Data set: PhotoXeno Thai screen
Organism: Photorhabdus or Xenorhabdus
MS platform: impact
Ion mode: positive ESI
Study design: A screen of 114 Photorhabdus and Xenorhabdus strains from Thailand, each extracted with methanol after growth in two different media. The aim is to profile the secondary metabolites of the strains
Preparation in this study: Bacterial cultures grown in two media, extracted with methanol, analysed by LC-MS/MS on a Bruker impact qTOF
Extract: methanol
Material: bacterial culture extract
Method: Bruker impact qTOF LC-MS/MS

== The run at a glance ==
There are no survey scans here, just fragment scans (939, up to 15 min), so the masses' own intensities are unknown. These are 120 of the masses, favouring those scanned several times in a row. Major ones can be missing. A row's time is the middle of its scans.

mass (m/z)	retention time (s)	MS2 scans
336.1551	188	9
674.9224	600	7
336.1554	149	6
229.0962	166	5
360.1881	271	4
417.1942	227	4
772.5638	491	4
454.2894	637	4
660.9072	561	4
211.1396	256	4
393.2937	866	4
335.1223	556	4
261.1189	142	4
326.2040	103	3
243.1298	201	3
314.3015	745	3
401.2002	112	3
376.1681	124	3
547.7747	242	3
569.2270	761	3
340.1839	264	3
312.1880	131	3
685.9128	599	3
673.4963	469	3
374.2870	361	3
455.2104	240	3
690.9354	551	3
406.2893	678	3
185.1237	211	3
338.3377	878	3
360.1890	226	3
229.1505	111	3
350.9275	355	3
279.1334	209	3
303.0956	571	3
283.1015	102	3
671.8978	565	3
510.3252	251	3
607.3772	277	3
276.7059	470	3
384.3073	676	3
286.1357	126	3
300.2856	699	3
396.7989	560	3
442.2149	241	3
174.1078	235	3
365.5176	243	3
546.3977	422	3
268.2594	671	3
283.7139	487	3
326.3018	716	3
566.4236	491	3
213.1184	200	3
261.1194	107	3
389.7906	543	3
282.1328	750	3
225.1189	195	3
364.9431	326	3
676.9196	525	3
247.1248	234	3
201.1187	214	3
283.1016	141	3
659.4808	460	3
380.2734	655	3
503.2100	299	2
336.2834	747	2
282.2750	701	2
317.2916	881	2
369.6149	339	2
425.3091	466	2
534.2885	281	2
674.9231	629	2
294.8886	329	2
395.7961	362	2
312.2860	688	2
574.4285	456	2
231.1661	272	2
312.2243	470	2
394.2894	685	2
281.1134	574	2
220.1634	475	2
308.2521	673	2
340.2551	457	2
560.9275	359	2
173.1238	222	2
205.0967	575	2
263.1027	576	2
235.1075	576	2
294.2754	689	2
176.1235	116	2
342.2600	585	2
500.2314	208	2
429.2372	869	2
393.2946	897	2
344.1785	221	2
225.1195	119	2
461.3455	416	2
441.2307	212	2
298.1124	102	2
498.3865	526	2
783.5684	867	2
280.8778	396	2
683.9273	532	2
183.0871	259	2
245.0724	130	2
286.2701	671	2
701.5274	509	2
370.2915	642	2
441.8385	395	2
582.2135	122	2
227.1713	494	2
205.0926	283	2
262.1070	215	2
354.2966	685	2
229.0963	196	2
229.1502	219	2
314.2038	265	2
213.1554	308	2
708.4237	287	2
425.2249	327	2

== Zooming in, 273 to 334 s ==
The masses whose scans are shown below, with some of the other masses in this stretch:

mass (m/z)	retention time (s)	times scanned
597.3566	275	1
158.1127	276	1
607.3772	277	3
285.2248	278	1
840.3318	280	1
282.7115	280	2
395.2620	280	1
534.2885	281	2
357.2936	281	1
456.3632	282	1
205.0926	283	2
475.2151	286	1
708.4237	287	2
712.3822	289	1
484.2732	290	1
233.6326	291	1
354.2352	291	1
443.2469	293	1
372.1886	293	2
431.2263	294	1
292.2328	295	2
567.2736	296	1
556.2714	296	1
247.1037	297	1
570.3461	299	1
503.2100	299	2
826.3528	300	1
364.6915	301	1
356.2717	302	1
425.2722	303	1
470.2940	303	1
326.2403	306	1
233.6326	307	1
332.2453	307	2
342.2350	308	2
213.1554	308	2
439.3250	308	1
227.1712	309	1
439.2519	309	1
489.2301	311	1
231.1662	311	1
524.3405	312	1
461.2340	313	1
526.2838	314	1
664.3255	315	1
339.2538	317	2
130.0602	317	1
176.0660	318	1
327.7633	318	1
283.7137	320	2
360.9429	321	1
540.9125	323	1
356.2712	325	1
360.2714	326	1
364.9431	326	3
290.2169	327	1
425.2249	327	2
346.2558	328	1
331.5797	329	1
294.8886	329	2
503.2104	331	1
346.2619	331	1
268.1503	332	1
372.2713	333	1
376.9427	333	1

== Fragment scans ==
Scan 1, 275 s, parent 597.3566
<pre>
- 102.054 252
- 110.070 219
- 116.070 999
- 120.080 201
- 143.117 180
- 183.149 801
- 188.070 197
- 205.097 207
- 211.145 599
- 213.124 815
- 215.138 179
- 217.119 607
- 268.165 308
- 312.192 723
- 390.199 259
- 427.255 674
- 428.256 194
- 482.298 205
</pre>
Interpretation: Likely formula C28H48N6O8 ([M+H]+, ion C28H49N6O8+). A better scan would help confirm this. Confidence 0.91.
Peak assignments:
  102.054 = C4H8NO2+
  110.070 = C5H8N3+
  116.070 = C5H10NO2+
  120.080 = C8H10N+
  143.117 = C7H15N2O+
  183.149 = C10H19N2O+
  188.070 = C11H10NO2+
  205.097 = C11H13N2O2+
  215.138 = C10H19N2O3+
  482.298 = C23H40N5O6+

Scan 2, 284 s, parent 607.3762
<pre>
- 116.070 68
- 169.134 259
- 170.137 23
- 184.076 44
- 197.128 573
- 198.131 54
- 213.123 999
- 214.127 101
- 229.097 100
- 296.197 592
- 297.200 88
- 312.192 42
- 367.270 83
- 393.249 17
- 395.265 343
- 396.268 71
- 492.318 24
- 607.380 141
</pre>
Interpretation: Tentatively CC(C)C(NC(=O)C1CCCN1)C(=O)NC(C(=O)NC(C(=O)N1CCCC1C(=O)N1CCCC1C(=O)O)C(C)C)C(C)C or a related isomer (C30H50N6O7, [M+H]+). Confidence 0.65.
Peak assignments:
  116.070 = C5H10NO2+
  169.134 = C9H17N2O+
  184.076 = C12H10NO+
  197.128 = C10H17N2O2+
  213.123 = C10H17N2O3+
  607.380 = C30H51N6O7+ precursor

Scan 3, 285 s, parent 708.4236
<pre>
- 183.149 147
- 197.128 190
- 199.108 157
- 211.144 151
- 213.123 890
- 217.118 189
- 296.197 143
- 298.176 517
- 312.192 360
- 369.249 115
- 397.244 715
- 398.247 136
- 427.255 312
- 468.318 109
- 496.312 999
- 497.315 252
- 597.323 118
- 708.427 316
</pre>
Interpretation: Likely CC(C)C(NC(=O)C(NC(=O)C1CCCN1C(=O)C(N)C(C)O)C(C)C)C(=O)NC(C(=O)N1CCCC1C(=O)N1CCCC1C(=O)O)C(C)C or a close isomer (C34H57N7O9, [M+H]+). Confidence 0.77. Likely class: Polypeptides.
Peak assignments:
  183.149 = C10H19N2O+
  197.128 = C10H17N2O2+
  199.108 = C9H15N2O3+
  211.144 = C11H19N2O2+
  213.123 = C10H17N2O3+
  708.427 = C34H58N7O9+ precursor

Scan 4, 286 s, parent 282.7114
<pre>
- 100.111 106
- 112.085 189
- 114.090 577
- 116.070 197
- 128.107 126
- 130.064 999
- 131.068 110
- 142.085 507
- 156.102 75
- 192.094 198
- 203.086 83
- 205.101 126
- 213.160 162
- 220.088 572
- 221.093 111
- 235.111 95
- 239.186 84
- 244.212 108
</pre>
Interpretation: No confident match or formula.

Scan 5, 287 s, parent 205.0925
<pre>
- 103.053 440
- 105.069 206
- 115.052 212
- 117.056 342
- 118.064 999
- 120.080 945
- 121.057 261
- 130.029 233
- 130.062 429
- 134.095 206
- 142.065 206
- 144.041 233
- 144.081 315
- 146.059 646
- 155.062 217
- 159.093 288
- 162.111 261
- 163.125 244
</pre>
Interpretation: Neutral losses: C2H5NO2 to 130.062.

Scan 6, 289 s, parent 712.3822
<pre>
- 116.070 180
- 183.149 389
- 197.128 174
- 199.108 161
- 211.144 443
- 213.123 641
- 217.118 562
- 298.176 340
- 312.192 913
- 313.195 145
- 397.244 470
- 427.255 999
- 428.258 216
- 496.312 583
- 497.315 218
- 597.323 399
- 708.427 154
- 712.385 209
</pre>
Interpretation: Likely formula C32H53N7O11 ([M+H]+, ion C32H54N7O11+). Confidence 0.81.
Peak assignments:
  116.070 = C5H10NO2+
  183.149 = C10H19N2O+
  197.128 = C10H17N2O2+
  199.108 = C9H15N2O3+
  211.144 = C11H19N2O2+
  213.123 = C10H17N2O3+
  712.385 = C32H54N7O11+ precursor

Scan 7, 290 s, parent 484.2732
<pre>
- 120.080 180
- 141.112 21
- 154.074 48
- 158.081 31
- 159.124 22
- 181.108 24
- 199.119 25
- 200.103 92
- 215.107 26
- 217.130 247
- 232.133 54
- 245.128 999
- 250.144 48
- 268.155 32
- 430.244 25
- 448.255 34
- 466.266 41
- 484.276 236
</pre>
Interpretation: Not annotated.

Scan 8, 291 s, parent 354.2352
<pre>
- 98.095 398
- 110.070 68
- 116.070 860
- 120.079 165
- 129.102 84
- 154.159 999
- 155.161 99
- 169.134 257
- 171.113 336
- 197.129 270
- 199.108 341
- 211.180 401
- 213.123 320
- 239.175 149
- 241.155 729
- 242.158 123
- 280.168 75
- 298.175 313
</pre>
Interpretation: Neutral losses: C4H8 to 298.175. Small ions: 154.159 C10H20N+, 116.070 C5H10NO2+, 98.095 C6H12N+. Formula candidates: C18H32N3O4+, score 0.32.

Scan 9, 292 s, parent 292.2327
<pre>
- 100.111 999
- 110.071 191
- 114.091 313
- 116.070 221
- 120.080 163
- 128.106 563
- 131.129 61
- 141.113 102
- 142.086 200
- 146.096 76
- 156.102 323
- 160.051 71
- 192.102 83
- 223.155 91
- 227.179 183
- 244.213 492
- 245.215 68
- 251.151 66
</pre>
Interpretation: Small ions: 131.129 C5H15N4+, 100.111 C6H14N+.

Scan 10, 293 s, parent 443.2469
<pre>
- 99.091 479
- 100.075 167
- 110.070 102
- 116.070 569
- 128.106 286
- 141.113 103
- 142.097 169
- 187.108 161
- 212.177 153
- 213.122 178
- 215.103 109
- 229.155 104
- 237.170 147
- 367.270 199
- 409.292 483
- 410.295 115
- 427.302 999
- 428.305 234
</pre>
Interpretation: Ion formula probably C20H35N4O7+. The call may need more than this one scan. Confidence 0.54.
Peak assignments:
  99.091 = C5H11N2+
  100.075 = C5H10NO+
  110.070 = C5H8N3+
  116.070 = C5H10NO2+
  128.106 = C7H14NO+
  141.113 = C6H13N4+
  142.097 = C6H12N3O+
  187.108 = C8H15N2O3+
  213.122 = C10H17N2O3+

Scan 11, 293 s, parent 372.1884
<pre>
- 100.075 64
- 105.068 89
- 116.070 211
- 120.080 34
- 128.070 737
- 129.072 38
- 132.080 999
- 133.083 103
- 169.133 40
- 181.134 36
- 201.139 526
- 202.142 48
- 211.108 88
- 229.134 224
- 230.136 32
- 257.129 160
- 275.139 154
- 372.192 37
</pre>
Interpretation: Ion formula probably C20H26N3O4+. Confidence 0.65.
Peak assignments:
  100.075 = C5H10NO+
  105.068 = C8H9+
  116.070 = C5H10NO2+
  128.070 = C6H10NO2+
  132.080 = C9H10N+
  201.139 = C13H17N2+
  229.134 = C14H17N2O+
  257.129 = C15H17N2O2+
  275.139 = C15H19N2O3+ loss of C5H7NO
  372.192 = C20H26N3O4+ precursor

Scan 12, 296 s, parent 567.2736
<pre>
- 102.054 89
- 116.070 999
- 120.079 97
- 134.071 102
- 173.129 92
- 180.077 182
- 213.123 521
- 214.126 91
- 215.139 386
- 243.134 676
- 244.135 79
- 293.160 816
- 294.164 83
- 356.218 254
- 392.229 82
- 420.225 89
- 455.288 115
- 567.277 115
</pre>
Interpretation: Small ions: 116.070 C5H10NO2+, 102.054 C4H8NO2+.

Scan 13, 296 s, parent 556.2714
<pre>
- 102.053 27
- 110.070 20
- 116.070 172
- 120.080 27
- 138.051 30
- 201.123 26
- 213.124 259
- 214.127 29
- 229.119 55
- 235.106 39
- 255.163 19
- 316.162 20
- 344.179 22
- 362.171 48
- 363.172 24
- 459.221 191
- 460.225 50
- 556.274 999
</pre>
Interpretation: Likely formula C26H39N5O7 ([M+Na]+, ion C26H39N5NaO7+). Confidence 0.79.
Peak assignments:
  110.070 = C5H8N3+
  116.070 = C5H10NO2+
  120.080 = C8H10N+
  255.163 = C8H23N4O5+
  556.274 = C26H39N5NaO7+ precursor

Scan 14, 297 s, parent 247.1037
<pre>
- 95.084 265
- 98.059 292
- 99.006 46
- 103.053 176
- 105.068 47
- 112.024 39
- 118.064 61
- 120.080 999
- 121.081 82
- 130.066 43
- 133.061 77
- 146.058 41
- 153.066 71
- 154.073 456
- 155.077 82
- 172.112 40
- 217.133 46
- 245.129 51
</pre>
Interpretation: Formula candidates: C13H15N2O3+, score 0.13.

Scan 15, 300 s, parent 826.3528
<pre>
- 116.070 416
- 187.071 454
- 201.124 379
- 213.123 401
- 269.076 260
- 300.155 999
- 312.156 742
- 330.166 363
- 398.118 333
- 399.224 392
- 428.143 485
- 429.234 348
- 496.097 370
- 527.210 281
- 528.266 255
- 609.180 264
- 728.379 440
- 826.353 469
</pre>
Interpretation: Neutral losses: H3PO4 to 728.379. Small ions: 116.070 C5H10NO2+.

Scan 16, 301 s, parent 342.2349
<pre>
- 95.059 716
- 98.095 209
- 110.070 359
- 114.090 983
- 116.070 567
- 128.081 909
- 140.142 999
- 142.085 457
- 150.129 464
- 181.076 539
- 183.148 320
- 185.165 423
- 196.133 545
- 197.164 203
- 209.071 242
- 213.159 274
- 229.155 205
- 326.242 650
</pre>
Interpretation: Small ions: 140.142 C9H18N+, 116.070 C5H10NO2+, 98.095 C6H12N+. Formula candidates: C17H32N3O4+, score 0.23.

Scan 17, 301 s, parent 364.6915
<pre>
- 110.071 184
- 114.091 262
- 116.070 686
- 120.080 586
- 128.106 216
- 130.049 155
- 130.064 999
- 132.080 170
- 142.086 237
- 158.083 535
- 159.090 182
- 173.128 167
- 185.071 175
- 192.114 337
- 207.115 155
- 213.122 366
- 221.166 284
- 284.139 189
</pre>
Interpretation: Small ions: 116.070 C5H10NO2+.

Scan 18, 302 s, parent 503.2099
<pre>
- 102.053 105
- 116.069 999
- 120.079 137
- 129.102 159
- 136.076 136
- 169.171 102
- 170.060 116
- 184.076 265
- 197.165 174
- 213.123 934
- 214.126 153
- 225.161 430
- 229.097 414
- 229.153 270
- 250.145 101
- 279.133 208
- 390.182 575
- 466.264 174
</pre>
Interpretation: Ion formula probably C24H31N4O8+. A better scan would help confirm this. Confidence 0.79.
Peak assignments:
  116.069 = C5H10NO2+
  120.079 = C8H10N+
  136.076 = C8H10NO+
  169.171 = C10H21N2+
  170.060 = C11H8NO+
  184.076 = C12H10NO+
  197.165 = C11H21N2O+
  213.123 = C10H17N2O3+
  229.097 = C13H13N2O2+
  229.153 = C11H21N2O3+

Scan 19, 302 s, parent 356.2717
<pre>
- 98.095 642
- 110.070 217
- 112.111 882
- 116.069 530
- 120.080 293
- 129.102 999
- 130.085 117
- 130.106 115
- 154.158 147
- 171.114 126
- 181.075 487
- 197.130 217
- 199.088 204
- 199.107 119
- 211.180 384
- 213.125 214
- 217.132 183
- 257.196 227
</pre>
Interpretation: Small ions: 154.158 C10H20N+, 116.069 C5H10NO2+, 112.111 C7H14N+, 98.095 C6H12N+.

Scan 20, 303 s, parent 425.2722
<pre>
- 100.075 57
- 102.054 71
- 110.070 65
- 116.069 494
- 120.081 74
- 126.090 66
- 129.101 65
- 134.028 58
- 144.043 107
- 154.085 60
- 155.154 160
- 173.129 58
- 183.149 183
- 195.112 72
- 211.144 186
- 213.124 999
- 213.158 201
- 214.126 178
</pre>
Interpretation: Ion formula probably C21H37N4O5+. A better scan would help confirm this. Confidence 0.66.
Peak assignments:
  100.075 = C5H10NO+
  102.054 = C4H8NO2+
  110.070 = C5H8N3+
  116.069 = C5H10NO2+
  120.081 = C8H10N+
  126.090 = C7H12NO+
  144.043 = C9H6NO+
  154.085 = C8H12NO2+
  155.154 = C9H19N2+
  173.129 = C8H17N2O2+
  183.149 = C10H19N2O+
  195.112 = C10H15N2O2+
  211.144 = C11H19N2O2+
  213.124 = C10H17N2O3+
  213.158 = C11H21N2O2+

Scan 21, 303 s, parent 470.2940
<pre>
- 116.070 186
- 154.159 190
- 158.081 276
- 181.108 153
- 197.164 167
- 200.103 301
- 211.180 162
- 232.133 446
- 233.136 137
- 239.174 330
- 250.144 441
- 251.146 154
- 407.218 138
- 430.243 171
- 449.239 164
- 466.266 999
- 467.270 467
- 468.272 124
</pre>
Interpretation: Small ions: 154.159 C10H20N+, 116.070 C5H10NO2+.

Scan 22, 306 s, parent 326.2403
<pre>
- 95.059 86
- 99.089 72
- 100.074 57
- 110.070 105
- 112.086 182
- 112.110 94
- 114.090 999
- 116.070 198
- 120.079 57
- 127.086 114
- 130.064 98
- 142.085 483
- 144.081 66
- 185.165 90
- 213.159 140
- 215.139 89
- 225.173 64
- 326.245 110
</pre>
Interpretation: Small ions: 116.070 C5H10NO2+, 112.110 C7H14N+, 99.089 C5H11N2+. Formula candidates: C17H32N3O3+, score 0.33.

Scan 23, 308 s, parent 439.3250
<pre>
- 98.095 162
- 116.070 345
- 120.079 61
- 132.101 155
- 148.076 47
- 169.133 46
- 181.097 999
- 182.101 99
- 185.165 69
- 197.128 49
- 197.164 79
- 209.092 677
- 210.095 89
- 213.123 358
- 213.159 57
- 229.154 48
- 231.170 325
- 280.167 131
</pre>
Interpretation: Small ions: 116.070 C5H10NO2+, 98.095 C6H12N+. Formula candidates: C23H43N4O4+, score 0.09.

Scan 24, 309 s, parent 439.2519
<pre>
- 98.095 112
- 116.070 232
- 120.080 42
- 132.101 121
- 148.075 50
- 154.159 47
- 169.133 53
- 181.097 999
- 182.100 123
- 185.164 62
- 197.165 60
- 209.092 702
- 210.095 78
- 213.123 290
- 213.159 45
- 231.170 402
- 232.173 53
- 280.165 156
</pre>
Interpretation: Ion formula probably C21H35N4O6+. Confidence 0.79.
Peak assignments:
  98.095 = C6H12N+
  116.070 = C5H10NO2+
  120.080 = C8H10N+
  132.101 = C6H14NO2+
  148.075 = C9H10NO+
  154.159 = C10H20N+
  169.133 = C9H17N2O+
  181.097 = C9H13N2O2+
  185.164 = C10H21N2O+
  197.165 = C11H21N2O+
  209.092 = C10H13N2O3+
  213.123 = C10H17N2O3+
  213.159 = C11H21N2O2+

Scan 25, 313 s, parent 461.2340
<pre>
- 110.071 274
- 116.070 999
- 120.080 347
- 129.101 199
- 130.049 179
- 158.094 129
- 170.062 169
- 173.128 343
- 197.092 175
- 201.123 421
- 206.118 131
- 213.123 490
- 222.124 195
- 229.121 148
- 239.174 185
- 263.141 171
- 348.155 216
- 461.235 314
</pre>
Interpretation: Ion formula probably C21H34N4NaO6+. This ion alone may not settle the call. Confidence 0.76.
Peak assignments:
  110.071 = C5H8N3+
  116.070 = C5H10NO2+
  120.080 = C8H10N+
  130.049 = C5H8NO3+
  206.118 = C12H16NO2+
  461.235 = C21H34N4NaO6+ precursor

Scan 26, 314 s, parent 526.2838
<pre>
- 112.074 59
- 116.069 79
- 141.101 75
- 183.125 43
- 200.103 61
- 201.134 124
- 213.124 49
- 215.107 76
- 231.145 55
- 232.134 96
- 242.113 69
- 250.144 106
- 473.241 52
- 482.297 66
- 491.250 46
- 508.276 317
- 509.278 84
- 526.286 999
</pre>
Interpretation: Neutral losses: H2O to 508.276, H2O + NH3 to 491.250, CO2 to 482.297. Small ions: 116.069 C5H10NO2+. Formula candidates: C23H44NO12+, score 0.49.

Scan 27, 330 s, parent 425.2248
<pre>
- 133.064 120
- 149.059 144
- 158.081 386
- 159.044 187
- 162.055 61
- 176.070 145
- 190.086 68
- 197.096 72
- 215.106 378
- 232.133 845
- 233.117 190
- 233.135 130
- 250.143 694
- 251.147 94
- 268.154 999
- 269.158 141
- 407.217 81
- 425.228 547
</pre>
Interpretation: Formula candidates: C21H33N2O7+, score 0.44.

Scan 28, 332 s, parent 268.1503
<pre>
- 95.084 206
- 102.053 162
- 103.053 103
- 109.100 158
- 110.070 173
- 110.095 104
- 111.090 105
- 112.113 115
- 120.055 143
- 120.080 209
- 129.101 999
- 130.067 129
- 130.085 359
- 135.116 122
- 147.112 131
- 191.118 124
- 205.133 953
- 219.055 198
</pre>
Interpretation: Small ions: 112.113 C7H14N+, 102.053 C4H8NO2+.

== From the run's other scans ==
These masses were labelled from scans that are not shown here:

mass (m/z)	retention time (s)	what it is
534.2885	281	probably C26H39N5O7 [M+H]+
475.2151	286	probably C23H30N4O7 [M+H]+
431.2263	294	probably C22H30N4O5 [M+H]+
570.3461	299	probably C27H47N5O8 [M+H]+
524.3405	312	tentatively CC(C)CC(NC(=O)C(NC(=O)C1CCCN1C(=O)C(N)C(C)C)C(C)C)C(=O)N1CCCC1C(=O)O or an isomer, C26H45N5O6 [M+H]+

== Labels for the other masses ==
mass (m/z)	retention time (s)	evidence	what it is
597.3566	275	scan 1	probably C28H48N6O8 [M+H]+
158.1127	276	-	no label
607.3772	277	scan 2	tentatively CC(C)C(NC(=O)C1CCCN1)C(=O)NC(C(=O)NC(C(=O)N1CCCC1C(=O)N1CCCC1C(=O)O)C(C)C)C(C)C or an isomer, C30H50N6O7 [M+H]+
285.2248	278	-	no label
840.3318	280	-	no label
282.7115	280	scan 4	no label
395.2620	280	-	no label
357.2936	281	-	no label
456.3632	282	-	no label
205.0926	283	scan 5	no label
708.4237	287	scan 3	likely CC(C)C(NC(=O)C(NC(=O)C1CCCN1C(=O)C(N)C(C)O)C(C)C)C(=O)NC(C(=O)N1CCCC1C(=O)N1CCCC1C(=O)O)C(C)C or an isomer, C34H57N7O9 [M+H]+
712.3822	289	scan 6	probably C32H53N7O11 [M+H]+
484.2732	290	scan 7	no label
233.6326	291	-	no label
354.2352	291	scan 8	no label
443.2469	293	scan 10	tentatively C20H35N4O7+
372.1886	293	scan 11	tentatively C20H26N3O4+
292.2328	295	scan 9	no label
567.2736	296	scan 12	no label
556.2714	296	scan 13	probably C26H39N5O7 [M+Na]+
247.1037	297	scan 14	no label
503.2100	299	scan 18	tentatively C24H31N4O8+
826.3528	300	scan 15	no label
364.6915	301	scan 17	no label
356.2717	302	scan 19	no label
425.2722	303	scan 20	tentatively C21H37N4O5+
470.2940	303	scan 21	no label
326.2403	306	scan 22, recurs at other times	no label (perhaps background, or a peak's tail)
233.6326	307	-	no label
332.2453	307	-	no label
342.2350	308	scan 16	no label
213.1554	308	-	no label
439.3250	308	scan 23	no label
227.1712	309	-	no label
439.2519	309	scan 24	tentatively C21H35N4O6+
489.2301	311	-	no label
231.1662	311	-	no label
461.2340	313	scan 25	tentatively C21H34N4NaO6+
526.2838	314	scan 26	no label
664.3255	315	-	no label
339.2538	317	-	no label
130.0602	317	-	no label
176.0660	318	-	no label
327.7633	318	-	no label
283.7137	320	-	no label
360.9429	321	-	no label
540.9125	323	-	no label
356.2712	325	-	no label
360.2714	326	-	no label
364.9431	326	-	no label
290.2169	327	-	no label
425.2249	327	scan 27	no label
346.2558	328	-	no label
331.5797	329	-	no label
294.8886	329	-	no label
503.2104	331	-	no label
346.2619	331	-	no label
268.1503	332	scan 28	no label
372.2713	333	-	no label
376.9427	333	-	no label